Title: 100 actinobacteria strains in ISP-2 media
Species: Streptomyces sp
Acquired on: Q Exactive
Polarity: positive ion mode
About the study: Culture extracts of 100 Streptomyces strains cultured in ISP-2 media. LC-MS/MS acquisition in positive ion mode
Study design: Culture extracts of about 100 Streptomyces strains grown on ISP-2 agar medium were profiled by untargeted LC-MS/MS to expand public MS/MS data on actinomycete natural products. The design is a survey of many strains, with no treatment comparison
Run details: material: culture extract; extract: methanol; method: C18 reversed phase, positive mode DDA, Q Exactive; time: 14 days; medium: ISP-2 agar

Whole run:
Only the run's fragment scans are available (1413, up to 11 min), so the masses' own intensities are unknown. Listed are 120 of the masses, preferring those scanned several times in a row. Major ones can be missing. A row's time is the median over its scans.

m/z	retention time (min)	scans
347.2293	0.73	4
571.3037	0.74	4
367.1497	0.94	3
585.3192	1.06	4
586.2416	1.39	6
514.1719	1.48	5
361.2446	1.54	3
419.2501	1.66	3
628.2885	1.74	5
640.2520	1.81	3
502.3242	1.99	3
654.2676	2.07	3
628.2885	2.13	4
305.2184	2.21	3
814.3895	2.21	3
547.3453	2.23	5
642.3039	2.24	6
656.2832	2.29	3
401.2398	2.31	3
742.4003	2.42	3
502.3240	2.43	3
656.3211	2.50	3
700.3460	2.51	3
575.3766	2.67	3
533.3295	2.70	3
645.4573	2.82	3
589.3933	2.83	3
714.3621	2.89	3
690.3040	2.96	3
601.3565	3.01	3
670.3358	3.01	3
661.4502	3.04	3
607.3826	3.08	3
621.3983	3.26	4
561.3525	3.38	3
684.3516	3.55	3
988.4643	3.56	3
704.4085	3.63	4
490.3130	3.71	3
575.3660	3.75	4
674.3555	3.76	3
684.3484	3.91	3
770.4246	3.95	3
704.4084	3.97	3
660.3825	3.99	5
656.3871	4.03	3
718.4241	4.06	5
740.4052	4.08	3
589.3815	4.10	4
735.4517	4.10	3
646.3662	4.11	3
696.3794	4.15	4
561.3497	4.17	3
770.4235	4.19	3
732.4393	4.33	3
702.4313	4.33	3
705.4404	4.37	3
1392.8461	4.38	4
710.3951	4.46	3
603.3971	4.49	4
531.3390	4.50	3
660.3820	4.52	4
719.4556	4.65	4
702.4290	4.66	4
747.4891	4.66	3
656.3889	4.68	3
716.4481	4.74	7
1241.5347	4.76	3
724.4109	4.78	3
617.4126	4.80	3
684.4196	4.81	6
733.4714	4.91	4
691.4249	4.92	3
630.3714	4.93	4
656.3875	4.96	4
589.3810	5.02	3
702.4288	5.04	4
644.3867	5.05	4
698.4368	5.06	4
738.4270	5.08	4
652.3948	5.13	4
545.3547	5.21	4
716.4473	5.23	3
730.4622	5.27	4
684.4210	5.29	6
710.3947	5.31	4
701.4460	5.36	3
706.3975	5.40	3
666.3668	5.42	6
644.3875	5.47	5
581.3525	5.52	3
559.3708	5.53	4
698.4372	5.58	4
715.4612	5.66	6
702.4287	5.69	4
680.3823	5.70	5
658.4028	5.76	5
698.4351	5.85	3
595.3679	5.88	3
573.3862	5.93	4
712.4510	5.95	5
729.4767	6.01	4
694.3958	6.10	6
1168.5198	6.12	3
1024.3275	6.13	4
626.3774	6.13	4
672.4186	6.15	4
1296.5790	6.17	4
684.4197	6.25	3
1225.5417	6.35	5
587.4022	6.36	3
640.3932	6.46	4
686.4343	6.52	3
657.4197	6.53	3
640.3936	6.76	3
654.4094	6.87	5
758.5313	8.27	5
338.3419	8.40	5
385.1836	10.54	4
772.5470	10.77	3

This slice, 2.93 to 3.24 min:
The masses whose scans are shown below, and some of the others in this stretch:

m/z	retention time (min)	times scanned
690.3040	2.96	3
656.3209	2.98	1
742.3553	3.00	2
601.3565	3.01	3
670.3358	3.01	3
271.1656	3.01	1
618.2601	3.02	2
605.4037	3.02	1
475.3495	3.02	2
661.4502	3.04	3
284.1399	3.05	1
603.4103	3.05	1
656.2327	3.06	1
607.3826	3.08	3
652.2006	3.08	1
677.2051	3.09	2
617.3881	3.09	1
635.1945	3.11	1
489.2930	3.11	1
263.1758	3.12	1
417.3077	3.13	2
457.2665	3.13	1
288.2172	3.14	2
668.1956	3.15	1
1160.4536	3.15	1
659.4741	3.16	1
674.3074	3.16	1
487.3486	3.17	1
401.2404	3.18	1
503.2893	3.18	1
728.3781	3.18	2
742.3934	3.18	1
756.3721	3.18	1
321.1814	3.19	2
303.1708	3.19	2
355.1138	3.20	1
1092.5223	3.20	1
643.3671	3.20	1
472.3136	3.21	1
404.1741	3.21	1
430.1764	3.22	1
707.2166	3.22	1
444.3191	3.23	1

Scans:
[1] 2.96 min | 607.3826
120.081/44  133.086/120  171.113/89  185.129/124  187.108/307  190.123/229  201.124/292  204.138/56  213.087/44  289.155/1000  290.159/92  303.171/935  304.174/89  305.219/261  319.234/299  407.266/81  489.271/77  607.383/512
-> By mass alone: 171.113 C8H15N2O2+, 133.086 C6H13O3+.

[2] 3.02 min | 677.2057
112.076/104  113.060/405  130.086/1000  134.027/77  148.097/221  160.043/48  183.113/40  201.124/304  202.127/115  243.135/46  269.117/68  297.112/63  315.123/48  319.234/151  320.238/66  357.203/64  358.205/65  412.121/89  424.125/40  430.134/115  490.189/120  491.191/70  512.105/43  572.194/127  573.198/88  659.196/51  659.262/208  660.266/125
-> By mass alone: 148.097 C6H14NO3+, 130.086 C6H12NO2+, 113.060 C6H9O2+, 112.076 C6H10NO+.

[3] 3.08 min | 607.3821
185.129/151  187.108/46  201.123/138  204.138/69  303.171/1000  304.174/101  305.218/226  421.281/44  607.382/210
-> Unknown.

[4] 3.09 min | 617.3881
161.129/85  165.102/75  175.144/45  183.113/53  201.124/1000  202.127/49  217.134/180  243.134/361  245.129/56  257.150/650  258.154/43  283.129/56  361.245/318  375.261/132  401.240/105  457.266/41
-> Likely formula C28H52N6O9 ([M+H]+, ion C28H53N6O9+). Likely class: Fatty Acyls.
Annotated peaks: m/z 161.129 C7H17N2O2+ | m/z 165.102 C9H13N2O+ | m/z 175.144 C8H19N2O2+ | m/z 183.113 C9H15N2O2+ | m/z 217.134 C13H17N2O+ | m/z 245.129 C14H17N2O2+ | m/z 361.245 C16H33N4O5+ | m/z 375.261 C17H35N4O5+ | m/z 401.240 C18H33N4O6+ | m/z 457.266 C21H37N4O7+

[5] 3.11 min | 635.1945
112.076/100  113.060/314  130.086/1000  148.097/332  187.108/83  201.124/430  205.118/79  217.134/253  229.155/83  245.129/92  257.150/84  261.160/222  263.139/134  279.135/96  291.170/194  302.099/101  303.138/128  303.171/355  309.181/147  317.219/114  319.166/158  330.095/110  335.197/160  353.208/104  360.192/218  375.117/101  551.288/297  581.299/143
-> By mass alone: 148.097 C6H14NO3+, 130.086 C6H12NO2+, 113.060 C6H9O2+, 112.076 C6H10NO+.

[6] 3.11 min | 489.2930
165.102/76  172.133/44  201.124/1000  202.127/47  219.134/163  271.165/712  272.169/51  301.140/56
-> Likely formula C22H40N4O8 ([M+H]+, ion C22H41N4O8+). Likely class: Fatty Acyls.
Annotated peaks: m/z 165.102 C9H13N2O+ | m/z 172.133 C9H18NO2+ | m/z 219.134 C9H19N2O4+ | m/z 271.165 C13H23N2O4+ | m/z 301.140 C13H21N2O6+
Possible structures for C22H40N4O8 [M+H]+ (probability): CCCC(=O)N(O)CCCCCNC(=O)CCC(=O)N(O)CCCCCNC(=O)CCC(=O)O (in silico) 0.12 | none of these 0.88

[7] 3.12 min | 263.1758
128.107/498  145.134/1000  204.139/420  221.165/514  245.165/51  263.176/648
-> Likely N1-acetyl-N7-phenylacetyl cadaverine, CC(=O)NCCCCCNC(=O)Cc1ccccc1 (C15H22N2O2, [M+H]+). Likely class: Benzene and substituted derivatives.
Annotated peaks: m/z 128.107 C7H14NO+ (piece *CCCCCNC(C)=O) | m/z 145.134 C7H17N2O+ (piece *NCCCCCNC(C)=O) | m/z 204.139 C13H18NO+ (piece *CCCCCNC(=O)Cc1ccccc1) | m/z 221.165 C13H21N2O+ loss of C2H2O | m/z 245.165 C15H21N2O+ loss of H2O | m/z 263.176 precursor
Possible structures for C15H22N2O2 [M+H]+ (probability): N1-acetyl-N7-phenylacetyl cadaverine, CC(=O)NCCCCCNC(=O)Cc1ccccc1 0.80 | none of these 0.20

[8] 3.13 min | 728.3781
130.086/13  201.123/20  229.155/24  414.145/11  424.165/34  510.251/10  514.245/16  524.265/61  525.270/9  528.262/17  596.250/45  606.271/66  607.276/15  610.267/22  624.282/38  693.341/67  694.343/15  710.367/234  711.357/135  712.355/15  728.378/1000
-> Mass differences fit H2O to 710.367, H2O + NH3 to 693.341. By mass alone: 130.086 C6H12NO2+.

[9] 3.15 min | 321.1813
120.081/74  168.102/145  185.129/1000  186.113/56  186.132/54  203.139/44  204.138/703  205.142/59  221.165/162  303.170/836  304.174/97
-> Best ion formula, uncertain: C17H25N2O4+.
Annotated peaks: m/z 120.081 C8H10N+ | m/z 168.102 C9H14NO2+ | m/z 185.129 C9H17N2O2+ | m/z 186.113 C9H16NO3+ | m/z 203.139 C9H19N2O3+ | m/z 204.138 C13H18NO+ | m/z 221.165 C13H21N2O+ | m/z 303.170 C17H23N2O3+ loss of H2O

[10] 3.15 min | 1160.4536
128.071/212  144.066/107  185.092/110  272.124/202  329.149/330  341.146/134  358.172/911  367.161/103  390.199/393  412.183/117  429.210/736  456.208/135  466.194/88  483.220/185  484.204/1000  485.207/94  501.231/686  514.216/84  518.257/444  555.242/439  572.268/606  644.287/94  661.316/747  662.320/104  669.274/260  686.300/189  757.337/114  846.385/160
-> By mass alone: 144.066 C6H10NO3+, 128.071 C6H10NO2+.

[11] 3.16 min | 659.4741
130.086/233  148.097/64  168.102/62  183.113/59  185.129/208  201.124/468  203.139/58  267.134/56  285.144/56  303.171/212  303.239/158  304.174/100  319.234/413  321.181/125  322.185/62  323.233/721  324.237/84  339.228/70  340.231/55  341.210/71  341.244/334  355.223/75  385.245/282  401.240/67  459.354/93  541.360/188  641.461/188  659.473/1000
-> By mass alone: 148.097 C6H14NO3+, 130.086 C6H12NO2+. Formula candidates: C37H63N4O6+ 0.15.

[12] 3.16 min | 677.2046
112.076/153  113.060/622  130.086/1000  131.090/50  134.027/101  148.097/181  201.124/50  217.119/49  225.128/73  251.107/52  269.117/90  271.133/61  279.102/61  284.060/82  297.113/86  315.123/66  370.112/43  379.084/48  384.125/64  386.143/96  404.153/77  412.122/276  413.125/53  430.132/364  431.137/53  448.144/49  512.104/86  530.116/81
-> By mass alone: 148.097 C6H14NO3+, 130.086 C6H12NO2+, 113.060 C6H9O2+, 112.076 C6H10NO+.

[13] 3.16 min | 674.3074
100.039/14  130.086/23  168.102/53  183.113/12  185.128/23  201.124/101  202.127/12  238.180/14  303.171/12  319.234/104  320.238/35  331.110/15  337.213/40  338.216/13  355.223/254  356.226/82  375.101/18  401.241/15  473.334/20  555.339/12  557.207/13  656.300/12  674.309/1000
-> By mass alone: 130.086 C6H12NO2+, 100.039 C4H6NO2+.

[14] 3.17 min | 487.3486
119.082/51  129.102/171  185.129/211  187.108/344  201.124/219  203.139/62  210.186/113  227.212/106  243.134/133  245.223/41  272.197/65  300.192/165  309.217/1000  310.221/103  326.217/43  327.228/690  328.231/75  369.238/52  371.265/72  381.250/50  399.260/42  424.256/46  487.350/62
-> Best ion formula, uncertain: C24H47N4O6+.
Annotated peaks: m/z 119.082 C4H11N2O2+ | m/z 129.102 C6H13N2O+ | m/z 185.129 C9H17N2O2+ | m/z 187.108 C8H15N2O3+ | m/z 203.139 C9H19N2O3+ | m/z 210.186 C13H24NO+ | m/z 227.212 C13H27N2O+ | m/z 243.134 C11H19N2O4+ | m/z 245.223 C13H29N2O2+ | m/z 272.197 C13H26N3O3+ | m/z 300.192 C14H26N3O4+ | m/z 309.217 C17H29N2O3+ | m/z 327.228 C17H31N2O4+ | m/z 369.238 C19H33N2O5+ | m/z 371.265 C18H35N4O4+ | m/z 399.260 C19H35N4O5+ loss of C5H12O | m/z 487.350 precursor

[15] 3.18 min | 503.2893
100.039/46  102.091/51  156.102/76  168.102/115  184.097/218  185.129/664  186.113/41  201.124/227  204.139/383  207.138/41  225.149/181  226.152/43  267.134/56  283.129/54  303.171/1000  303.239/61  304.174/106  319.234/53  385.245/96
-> By mass alone: 156.102 C8H14NO2+, 102.091 C5H12NO+.

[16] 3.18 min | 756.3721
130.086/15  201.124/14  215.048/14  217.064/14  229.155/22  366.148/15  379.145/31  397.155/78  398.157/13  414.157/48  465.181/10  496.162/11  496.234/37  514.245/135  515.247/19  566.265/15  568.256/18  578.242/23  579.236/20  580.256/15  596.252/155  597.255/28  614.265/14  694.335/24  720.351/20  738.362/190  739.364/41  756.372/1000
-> Mass differences fit H2O to 738.362, 2 H2O to 720.351. By mass alone: 130.086 C6H12NO2+.

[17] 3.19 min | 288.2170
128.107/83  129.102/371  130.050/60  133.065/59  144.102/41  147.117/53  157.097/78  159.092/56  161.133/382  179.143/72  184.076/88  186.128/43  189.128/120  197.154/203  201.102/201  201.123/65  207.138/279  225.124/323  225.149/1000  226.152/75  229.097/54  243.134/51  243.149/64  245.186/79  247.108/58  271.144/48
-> Likely formula C15H26O4 ([M+NH4]+, ion C15H30NO4+).
Annotated peaks: m/z 133.065 C9H9O+ | m/z 147.117 C11H15+ | m/z 161.133 C12H17+ | m/z 179.143 C12H19O+ | m/z 186.128 C13H16N+ | m/z 189.128 C13H17O+ | m/z 197.154 C12H21O2+ loss of C3H9NO2 | m/z 207.138 C13H19O2+ | m/z 225.149 C13H21O3+

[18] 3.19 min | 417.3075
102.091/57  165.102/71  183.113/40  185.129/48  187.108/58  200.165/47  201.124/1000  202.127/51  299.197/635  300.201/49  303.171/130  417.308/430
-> By mass alone: 165.102 C9H13N2O+, 102.091 C5H12NO+. Formula candidates: C20H41N4O5+ 0.16.

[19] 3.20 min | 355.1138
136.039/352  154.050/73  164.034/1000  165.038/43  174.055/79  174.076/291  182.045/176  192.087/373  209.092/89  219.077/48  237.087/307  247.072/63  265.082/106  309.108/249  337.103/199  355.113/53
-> Likely formula C15H18N2O8 ([M+H]+, ion C15H19N2O8+).
Annotated peaks: m/z 136.039 C7H6NO2+ | m/z 154.050 C7H8NO3+ | m/z 164.034 C8H6NO3+ | m/z 174.055 C10H8NO2+ | m/z 174.076 C7H12NO4+ | m/z 182.045 C8H8NO4+ | m/z 192.087 C7H14NO5+ | m/z 209.092 C10H13N2O3+ | m/z 219.077 C11H11N2O3+ | m/z 237.087 C11H13N2O4+ | m/z 247.072 C12H11N2O4+ | m/z 265.082 C12H13N2O5+ loss of C3H6O3 | m/z 309.108 C14H17N2O6+ loss of CH2O2 | m/z 337.103 C15H17N2O7+ loss of H2O | m/z 355.113 precursor

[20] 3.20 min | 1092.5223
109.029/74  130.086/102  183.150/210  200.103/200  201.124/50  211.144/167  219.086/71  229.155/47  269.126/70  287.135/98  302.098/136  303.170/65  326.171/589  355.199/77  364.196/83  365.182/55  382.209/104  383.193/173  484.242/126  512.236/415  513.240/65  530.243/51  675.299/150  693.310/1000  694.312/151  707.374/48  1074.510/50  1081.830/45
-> By mass alone: 130.086 C6H12NO2+, 109.029 C6H5O2+.

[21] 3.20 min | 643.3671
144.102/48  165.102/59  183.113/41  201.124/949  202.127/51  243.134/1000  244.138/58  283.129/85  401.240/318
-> Best ion formula, uncertain: C29H51N6O10+. Another ion of the same compound would help confirm this.
Annotated peaks: m/z 144.102 C7H14NO2+ | m/z 165.102 C9H13N2O+ | m/z 183.113 C9H15N2O2+

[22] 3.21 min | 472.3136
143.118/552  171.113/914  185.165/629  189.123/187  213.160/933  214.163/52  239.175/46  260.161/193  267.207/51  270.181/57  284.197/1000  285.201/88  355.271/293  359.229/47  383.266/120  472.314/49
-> Best ion formula, uncertain: C22H42N5O6+.
Annotated peaks: m/z 143.118 C7H15N2O+ | m/z 171.113 C8H15N2O2+ | m/z 185.165 C10H21N2O+ | m/z 189.123 C8H17N2O3+ | m/z 213.160 C11H21N2O2+ | m/z 239.175 C13H23N2O2+ | m/z 260.161 C11H22N3O4+ | m/z 267.207 C15H27N2O2+ | m/z 270.181 C13H24N3O3+ | m/z 284.197 C14H26N3O3+ | m/z 355.271 C18H35N4O3+ | m/z 359.229 C16H31N4O5+ | m/z 383.266 C19H35N4O4+ loss of C3H7NO2 | m/z 472.314 precursor

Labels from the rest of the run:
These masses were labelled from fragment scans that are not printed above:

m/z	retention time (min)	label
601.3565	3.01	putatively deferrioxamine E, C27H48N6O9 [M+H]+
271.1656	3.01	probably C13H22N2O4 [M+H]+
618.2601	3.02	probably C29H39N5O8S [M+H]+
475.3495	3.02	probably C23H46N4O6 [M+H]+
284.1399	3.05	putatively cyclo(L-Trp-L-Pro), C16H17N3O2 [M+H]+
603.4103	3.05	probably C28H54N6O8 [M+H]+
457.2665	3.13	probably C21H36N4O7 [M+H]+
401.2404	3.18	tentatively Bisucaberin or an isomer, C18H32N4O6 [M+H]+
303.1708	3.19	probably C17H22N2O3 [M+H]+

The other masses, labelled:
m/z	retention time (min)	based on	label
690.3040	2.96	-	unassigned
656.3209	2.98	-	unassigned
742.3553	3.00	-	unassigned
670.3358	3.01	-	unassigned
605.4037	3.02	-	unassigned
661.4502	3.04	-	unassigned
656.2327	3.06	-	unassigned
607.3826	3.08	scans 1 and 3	unassigned
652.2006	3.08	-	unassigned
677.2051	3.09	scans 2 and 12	unassigned
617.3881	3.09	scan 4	probably C28H52N6O9 [M+H]+
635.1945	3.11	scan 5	unassigned
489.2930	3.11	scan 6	probably C22H40N4O8 [M+H]+
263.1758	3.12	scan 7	likely N1-acetyl-N7-phenylacetyl cadaverine, C15H22N2O2 [M+H]+
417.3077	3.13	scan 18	unassigned
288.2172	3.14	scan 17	probably C15H26O4 [M+NH4]+
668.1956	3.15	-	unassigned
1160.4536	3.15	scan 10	unassigned
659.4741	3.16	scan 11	unassigned
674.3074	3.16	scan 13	unassigned
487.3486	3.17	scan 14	tentatively C24H47N4O6+
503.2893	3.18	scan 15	unassigned
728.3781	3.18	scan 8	unassigned
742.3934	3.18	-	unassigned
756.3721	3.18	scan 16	unassigned
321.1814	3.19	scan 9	tentatively C17H25N2O4+
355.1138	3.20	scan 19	probably C15H18N2O8 [M+H]+
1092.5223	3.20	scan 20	unassigned
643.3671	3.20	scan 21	tentatively C29H51N6O10+
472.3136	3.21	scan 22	tentatively C22H42N5O6+
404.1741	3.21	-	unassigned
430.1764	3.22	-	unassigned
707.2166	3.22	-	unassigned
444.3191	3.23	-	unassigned